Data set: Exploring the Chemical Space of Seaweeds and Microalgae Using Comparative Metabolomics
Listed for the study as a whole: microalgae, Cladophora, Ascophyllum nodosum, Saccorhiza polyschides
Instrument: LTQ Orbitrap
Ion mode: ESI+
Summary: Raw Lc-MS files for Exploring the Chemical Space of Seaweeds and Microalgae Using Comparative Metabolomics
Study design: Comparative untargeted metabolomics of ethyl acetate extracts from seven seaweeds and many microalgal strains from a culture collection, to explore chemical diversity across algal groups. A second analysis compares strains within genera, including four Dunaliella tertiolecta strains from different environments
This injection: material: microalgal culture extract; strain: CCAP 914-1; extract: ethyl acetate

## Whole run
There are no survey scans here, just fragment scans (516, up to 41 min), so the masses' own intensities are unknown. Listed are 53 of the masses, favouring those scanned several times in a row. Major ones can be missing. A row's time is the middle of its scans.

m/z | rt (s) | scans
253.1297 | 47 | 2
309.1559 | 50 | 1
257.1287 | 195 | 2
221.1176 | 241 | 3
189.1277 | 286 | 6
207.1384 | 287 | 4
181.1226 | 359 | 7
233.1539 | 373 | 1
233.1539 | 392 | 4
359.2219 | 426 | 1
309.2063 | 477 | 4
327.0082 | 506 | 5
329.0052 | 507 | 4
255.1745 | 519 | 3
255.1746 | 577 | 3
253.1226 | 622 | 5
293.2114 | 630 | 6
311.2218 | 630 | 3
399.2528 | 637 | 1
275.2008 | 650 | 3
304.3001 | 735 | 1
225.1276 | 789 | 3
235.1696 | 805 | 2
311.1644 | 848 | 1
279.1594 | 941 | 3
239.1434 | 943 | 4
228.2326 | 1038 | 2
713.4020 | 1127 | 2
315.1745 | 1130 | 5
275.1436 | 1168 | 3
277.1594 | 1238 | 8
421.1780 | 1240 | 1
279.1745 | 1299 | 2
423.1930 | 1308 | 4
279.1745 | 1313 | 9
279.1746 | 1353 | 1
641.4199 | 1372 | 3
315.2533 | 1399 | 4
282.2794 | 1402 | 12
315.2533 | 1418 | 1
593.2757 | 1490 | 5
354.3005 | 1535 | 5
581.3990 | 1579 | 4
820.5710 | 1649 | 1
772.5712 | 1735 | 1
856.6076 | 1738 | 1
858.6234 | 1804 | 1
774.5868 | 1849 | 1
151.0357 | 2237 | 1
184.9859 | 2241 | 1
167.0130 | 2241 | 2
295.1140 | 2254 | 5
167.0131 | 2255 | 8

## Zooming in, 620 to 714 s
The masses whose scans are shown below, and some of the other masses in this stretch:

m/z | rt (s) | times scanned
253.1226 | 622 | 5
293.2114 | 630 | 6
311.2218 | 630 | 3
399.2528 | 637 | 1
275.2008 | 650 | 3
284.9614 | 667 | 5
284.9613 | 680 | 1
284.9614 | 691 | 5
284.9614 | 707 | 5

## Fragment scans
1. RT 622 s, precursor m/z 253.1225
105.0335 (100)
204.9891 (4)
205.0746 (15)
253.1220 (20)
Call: Ion formula probably C17H17O2+. This scan alone may not settle the call.
Annotated peaks: 105.0335 C7H5O+ | 253.1220 C17H17O2+ precursor

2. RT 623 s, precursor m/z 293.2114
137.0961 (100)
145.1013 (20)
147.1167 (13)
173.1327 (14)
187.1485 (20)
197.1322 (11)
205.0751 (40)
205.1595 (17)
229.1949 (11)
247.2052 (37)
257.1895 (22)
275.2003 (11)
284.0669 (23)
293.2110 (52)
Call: Ion formula C18H29O3+; adduct and structure open.
Annotated peaks: 137.0961 C9H13O+ | 145.1013 C11H13+ | 147.1167 C11H15+ | 173.1327 C13H17+ | 187.1485 C14H19+ | 197.1322 C15H17+ | 205.1595 C14H21O+ | 229.1949 C17H25+ | 247.2052 C17H27O+ | 257.1895 C18H25O+ | 275.2003 C18H27O2+ | 293.2110 C18H29O3+ precursor

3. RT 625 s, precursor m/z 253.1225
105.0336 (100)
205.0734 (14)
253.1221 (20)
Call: Ion formula probably C17H17O2+. This scan alone may not settle the call.
Annotated peaks: 105.0336 C7H5O+ | 253.1221 C17H17O2+ precursor

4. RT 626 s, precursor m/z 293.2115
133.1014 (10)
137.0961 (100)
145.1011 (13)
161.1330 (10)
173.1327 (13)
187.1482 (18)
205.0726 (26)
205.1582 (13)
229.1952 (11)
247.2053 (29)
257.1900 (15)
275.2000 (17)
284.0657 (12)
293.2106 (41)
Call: Ion formula C18H29O3+; adduct and structure open.
Annotated peaks: 133.1014 C10H13+ | 137.0961 C9H13O+ | 145.1011 C11H13+ | 161.1330 C12H17+ | 173.1327 C13H17+ | 187.1482 C14H19+ | 205.1582 C14H21O+ | 229.1952 C17H25+ | 247.2053 C17H27O+ | 257.1900 C18H25O+ | 275.2000 C18H27O2+ | 293.2106 C18H29O3+ precursor

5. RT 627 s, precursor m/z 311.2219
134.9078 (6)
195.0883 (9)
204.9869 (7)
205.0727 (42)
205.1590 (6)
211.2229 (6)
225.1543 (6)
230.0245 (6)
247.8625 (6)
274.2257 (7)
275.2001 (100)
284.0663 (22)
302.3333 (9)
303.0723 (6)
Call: Ion formula probably C18H31O4+.
Annotated peaks: 205.1590 C14H21O+ | 275.2001 C18H27O2+

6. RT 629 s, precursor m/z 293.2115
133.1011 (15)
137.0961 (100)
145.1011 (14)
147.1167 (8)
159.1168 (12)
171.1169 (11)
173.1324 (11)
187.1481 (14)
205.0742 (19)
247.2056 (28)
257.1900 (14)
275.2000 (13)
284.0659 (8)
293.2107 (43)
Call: Ion formula C18H29O3+; adduct and structure open.
Annotated peaks: 133.1011 C10H13+ | 137.0961 C9H13O+ | 145.1011 C11H13+ | 147.1167 C11H15+ | 159.1168 C12H15+ | 173.1324 C13H17+ | 187.1481 C14H19+ | 247.2056 C17H27O+ | 257.1900 C18H25O+ | 275.2000 C18H27O2+ | 293.2107 C18H29O3+ precursor

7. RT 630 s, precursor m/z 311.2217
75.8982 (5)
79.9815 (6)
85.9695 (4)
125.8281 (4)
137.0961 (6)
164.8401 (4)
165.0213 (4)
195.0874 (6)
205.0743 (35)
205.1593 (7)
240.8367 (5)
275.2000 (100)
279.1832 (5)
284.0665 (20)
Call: Ion formula probably C18H31O4+.
Annotated peaks: 137.0961 C9H13O+ | 205.1593 C14H21O+ | 275.2000 C18H27O2+

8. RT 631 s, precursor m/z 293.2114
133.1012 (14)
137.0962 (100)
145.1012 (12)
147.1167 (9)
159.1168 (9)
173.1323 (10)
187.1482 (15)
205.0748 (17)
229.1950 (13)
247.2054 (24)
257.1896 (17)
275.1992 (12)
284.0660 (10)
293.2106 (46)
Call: Ion formula C18H29O3+; adduct and structure open.
Annotated peaks: 133.1012 C10H13+ | 137.0962 C9H13O+ | 145.1012 C11H13+ | 147.1167 C11H15+ | 159.1168 C12H15+ | 173.1323 C13H17+ | 187.1482 C14H19+ | 229.1950 C17H25+ | 247.2054 C17H27O+ | 257.1896 C18H25O+ | 293.2106 C18H29O3+ precursor

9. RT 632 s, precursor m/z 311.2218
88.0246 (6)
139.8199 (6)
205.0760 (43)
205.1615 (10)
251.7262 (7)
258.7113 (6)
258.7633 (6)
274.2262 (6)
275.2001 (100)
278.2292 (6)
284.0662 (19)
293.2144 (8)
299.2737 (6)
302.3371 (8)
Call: Ion C18H31O4+, likely [M+H]+ of C18H30O4; structure open.
Annotated peaks: 275.2001 C18H27O2+

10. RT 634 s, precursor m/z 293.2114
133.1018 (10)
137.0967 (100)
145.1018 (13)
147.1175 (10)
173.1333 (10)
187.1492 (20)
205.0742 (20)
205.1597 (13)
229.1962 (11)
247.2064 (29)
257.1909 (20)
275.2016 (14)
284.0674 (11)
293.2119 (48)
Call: Ion formula C18H29O3+; adduct and structure open.
Annotated peaks: 133.1018 C10H13+ | 137.0967 C9H13O+ | 145.1018 C11H13+ | 147.1175 C11H15+ | 173.1333 C13H17+ | 205.1597 C14H21O+ | 247.2064 C17H27O+ | 257.1909 C18H25O+ | 293.2119 C18H29O3+ precursor

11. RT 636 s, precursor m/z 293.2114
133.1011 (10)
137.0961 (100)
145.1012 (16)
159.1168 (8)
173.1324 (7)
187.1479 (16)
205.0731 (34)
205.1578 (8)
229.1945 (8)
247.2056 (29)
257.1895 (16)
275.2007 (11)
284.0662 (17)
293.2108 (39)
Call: Ion formula C18H29O3+; adduct and structure open.
Annotated peaks: 133.1011 C10H13+ | 137.0961 C9H13O+ | 145.1012 C11H13+ | 159.1168 C12H15+ | 173.1324 C13H17+ | 187.1479 C14H19+ | 205.1578 C14H21O+ | 229.1945 C17H25+ | 247.2056 C17H27O+ | 257.1895 C18H25O+ | 275.2007 C18H27O2+ | 293.2108 C18H29O3+ precursor

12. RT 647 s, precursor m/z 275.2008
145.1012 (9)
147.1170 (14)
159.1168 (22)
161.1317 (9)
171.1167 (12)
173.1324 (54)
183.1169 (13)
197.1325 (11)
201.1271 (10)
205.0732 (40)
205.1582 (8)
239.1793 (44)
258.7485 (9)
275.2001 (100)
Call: Mass differences fit 2 H2O to 239.1793. Small ions: 173.1324 C13H17+, 171.1167 C13H15+, 159.1168 C12H15+, 147.1170 C11H15+, 145.1012 C11H13+.

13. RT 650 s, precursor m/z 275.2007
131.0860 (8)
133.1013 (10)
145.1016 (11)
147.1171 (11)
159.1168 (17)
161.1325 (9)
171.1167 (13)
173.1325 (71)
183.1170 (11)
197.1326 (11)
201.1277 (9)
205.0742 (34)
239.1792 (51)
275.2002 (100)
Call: Ion formula probably C18H27O2+. This spectrum alone may not be enough to confirm it.
Annotated peaks: 131.0860 C10H11+ | 133.1013 C10H13+ | 145.1016 C11H13+ | 147.1171 C11H15+ | 159.1168 C12H15+ | 161.1325 C12H17+ | 171.1167 C13H15+ | 173.1325 C13H17+ | 197.1326 C15H17+ | 201.1277 C14H17O+ | 239.1792 C18H23+ | 275.2002 C18H27O2+ precursor

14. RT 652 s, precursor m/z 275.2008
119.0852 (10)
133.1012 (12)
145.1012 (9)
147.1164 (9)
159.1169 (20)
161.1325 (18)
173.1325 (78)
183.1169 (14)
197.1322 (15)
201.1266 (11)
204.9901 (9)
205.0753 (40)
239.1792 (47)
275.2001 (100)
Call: Ion formula probably C18H27O2+. This spectrum alone may not be enough to confirm it.
Annotated peaks: 119.0852 C9H11+ | 133.1012 C10H13+ | 145.1012 C11H13+ | 147.1164 C11H15+ | 159.1169 C12H15+ | 161.1325 C12H17+ | 173.1325 C13H17+ | 197.1322 C15H17+ | 201.1266 C14H17O+ | 239.1792 C18H23+ | 275.2001 C18H27O2+ precursor

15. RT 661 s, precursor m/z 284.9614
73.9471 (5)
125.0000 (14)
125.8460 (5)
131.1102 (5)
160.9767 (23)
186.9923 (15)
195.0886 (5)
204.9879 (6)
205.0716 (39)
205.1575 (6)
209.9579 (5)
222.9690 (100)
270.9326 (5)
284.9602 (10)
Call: Ion formula C6H13Cl3O4P+; adduct and structure open. This scan alone may not settle the call.

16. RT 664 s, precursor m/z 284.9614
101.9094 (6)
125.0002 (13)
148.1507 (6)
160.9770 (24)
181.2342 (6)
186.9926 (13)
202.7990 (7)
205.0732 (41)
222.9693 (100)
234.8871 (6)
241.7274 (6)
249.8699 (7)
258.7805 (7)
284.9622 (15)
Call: Ion formula C6H13Cl3O4P+; adduct and structure open. This scan alone may not settle the call.

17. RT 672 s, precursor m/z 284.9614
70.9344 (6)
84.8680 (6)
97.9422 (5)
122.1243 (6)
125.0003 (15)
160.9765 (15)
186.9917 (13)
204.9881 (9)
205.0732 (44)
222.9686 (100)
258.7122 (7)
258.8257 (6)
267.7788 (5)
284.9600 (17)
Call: [M+H]+ of C6H12Cl3O4P; best candidate, uncertain: Tris(2-chloroethyl) phosphate, O=P(OCCCl)(OCCCl)OCCCl. This scan alone may not settle the call.
Chance of each structure for C6H12Cl3O4P [M+H]+: Tris(2-chloroethyl) phosphate, O=P(OCCCl)(OCCCl)OCCCl: 0.54 | none of these: 0.46

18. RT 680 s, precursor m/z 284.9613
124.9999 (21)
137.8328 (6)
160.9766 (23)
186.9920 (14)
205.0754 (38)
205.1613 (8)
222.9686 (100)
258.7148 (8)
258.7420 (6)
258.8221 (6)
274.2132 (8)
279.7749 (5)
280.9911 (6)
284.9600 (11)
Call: [M+H]+ of C6H12Cl3O4P, probably Tris(2-chloroethyl) phosphate, O=P(OCCCl)(OCCCl)OCCCl. This scan alone may not settle the call.
Chance of each structure for C6H12Cl3O4P [M+H]+: Tris(2-chloroethyl) phosphate, O=P(OCCCl)(OCCCl)OCCCl: 0.87 | none of these: 0.13

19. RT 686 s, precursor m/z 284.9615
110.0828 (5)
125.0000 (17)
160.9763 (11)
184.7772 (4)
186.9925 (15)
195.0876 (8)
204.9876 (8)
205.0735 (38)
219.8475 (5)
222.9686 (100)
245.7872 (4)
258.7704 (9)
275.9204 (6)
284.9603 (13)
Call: [M+H]+ of C6H12Cl3O4P, probably Tris(2-chloroethyl) phosphate, O=P(OCCCl)(OCCCl)OCCCl. This scan alone may not settle the call.
Chance of each structure for C6H12Cl3O4P [M+H]+: Tris(2-chloroethyl) phosphate, O=P(OCCCl)(OCCCl)OCCCl: 0.89 | none of these: 0.11

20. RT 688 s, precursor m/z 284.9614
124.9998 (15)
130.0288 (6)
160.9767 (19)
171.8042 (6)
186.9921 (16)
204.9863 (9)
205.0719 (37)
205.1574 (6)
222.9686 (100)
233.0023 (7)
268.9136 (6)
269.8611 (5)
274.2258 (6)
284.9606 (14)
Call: [M+H]+ of C6H12Cl3O4P, probably Tris(2-chloroethyl) phosphate, O=P(OCCCl)(OCCCl)OCCCl. This scan alone may not settle the call.
Chance of each structure for C6H12Cl3O4P [M+H]+: Tris(2-chloroethyl) phosphate, O=P(OCCCl)(OCCCl)OCCCl: 0.87 | none of these: 0.13

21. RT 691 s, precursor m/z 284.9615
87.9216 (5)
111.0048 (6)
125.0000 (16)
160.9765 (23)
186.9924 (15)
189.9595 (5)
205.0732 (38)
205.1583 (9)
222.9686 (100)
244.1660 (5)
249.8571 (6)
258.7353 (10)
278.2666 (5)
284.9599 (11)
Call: [M+H]+ of C6H12Cl3O4P; best candidate, uncertain: Tris(2-chloroethyl) phosphate, O=P(OCCCl)(OCCCl)OCCCl. This scan alone may not settle the call.
Chance of each structure for C6H12Cl3O4P [M+H]+: Tris(2-chloroethyl) phosphate, O=P(OCCCl)(OCCCl)OCCCl: 0.65 | 2-[bis(2-chloroethoxy)phosphoryl]ethyl hypochlorite, O=P(CCOCl)(OCCCl)OCCCl: 0.03 | none of these: 0.32

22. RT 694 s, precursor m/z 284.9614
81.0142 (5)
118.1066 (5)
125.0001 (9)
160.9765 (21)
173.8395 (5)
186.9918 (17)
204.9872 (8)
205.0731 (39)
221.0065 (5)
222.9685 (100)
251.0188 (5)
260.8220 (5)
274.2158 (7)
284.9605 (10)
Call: [M+H]+ of C6H12Cl3O4P, probably Tris(2-chloroethyl) phosphate, O=P(OCCCl)(OCCCl)OCCCl. Class: Organic phosphoric acids and derivatives. This scan alone may not settle the call.
Chance of each structure for C6H12Cl3O4P [M+H]+: Tris(2-chloroethyl) phosphate, O=P(OCCCl)(OCCCl)OCCCl: 0.89 | none of these: 0.11

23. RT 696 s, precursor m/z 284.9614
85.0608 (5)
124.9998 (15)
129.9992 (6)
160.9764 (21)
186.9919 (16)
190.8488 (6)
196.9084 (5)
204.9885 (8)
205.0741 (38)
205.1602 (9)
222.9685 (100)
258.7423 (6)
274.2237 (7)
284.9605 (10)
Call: [M+H]+ of C6H12Cl3O4P; best candidate, uncertain: Tris(2-chloroethyl) phosphate, O=P(OCCCl)(OCCCl)OCCCl. This scan alone may not settle the call.
Chance of each structure for C6H12Cl3O4P [M+H]+: Tris(2-chloroethyl) phosphate, O=P(OCCCl)(OCCCl)OCCCl: 0.67 | 2-[bis(2-chloroethoxy)phosphoryl]ethyl hypochlorite, O=P(CCOCl)(OCCCl)OCCCl: 0.03 | none of these: 0.30

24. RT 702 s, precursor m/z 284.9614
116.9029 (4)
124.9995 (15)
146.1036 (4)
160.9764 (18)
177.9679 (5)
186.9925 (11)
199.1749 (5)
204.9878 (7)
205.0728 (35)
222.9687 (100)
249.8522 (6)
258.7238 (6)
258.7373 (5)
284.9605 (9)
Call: [M+H]+ of C6H12Cl3O4P, probably Tris(2-chloroethyl) phosphate, O=P(OCCCl)(OCCCl)OCCCl. Class: Organic phosphoric acids and derivatives. This scan alone may not settle the call.
Chance of each structure for C6H12Cl3O4P [M+H]+: Tris(2-chloroethyl) phosphate, O=P(OCCCl)(OCCCl)OCCCl: 0.87 | none of these: 0.13

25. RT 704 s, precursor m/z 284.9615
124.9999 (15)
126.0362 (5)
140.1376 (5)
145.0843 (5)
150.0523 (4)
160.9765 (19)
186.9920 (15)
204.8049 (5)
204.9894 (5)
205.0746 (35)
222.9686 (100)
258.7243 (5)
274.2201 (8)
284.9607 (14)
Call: [M+H]+ of C6H12Cl3O4P, probably Tris(2-chloroethyl) phosphate, O=P(OCCCl)(OCCCl)OCCCl. This scan alone may not settle the call.
Chance of each structure for C6H12Cl3O4P [M+H]+: Tris(2-chloroethyl) phosphate, O=P(OCCCl)(OCCCl)OCCCl: 0.85 | none of these: 0.15

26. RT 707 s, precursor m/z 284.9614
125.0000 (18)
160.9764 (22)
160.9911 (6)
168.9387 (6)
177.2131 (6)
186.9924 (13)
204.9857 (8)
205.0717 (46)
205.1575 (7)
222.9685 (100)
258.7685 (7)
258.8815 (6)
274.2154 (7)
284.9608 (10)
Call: [M+H]+ of C6H12Cl3O4P, probably Tris(2-chloroethyl) phosphate, O=P(OCCCl)(OCCCl)OCCCl. This scan alone may not settle the call.
Chance of each structure for C6H12Cl3O4P [M+H]+: Tris(2-chloroethyl) phosphate, O=P(OCCCl)(OCCCl)OCCCl: 0.89 | none of these: 0.11

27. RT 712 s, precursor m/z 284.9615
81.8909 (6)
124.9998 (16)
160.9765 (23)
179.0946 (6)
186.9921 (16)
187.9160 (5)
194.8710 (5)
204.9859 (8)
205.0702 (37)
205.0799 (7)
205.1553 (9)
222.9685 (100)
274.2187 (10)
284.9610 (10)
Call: [M+H]+ of C6H12Cl3O4P, probably Tris(2-chloroethyl) phosphate, O=P(OCCCl)(OCCCl)OCCCl. This scan alone may not settle the call.
Chance of each structure for C6H12Cl3O4P [M+H]+: Tris(2-chloroethyl) phosphate, O=P(OCCCl)(OCCCl)OCCCl: 0.84 | none of these: 0.16

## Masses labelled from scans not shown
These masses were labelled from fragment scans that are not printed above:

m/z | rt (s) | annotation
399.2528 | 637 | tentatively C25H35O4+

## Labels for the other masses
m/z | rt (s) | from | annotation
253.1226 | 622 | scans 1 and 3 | tentatively C17H17O2+
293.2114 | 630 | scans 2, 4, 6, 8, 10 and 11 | C18H29O3+
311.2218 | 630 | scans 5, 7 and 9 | probably C18H30O4 [M+H]+
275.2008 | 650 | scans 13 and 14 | tentatively C18H27O2+
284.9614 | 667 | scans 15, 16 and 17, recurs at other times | tentatively Tris(2-chloroethyl) phosphate, C6H12Cl3O4P [M+H]+, usually a lab contaminant (perhaps background, or a peak's tail)
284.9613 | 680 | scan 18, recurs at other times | likely Tris(2-chloroethyl) phosphate, C6H12Cl3O4P [M+H]+, usually a lab contaminant (perhaps background, or a peak's tail)
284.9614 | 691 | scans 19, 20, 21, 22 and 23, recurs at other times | likely Tris(2-chloroethyl) phosphate, C6H12Cl3O4P [M+H]+, usually a lab contaminant (perhaps background, or a peak's tail)
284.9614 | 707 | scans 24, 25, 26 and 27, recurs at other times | likely Tris(2-chloroethyl) phosphate, C6H12Cl3O4P [M+H]+, usually a lab contaminant (perhaps background, or a peak's tail)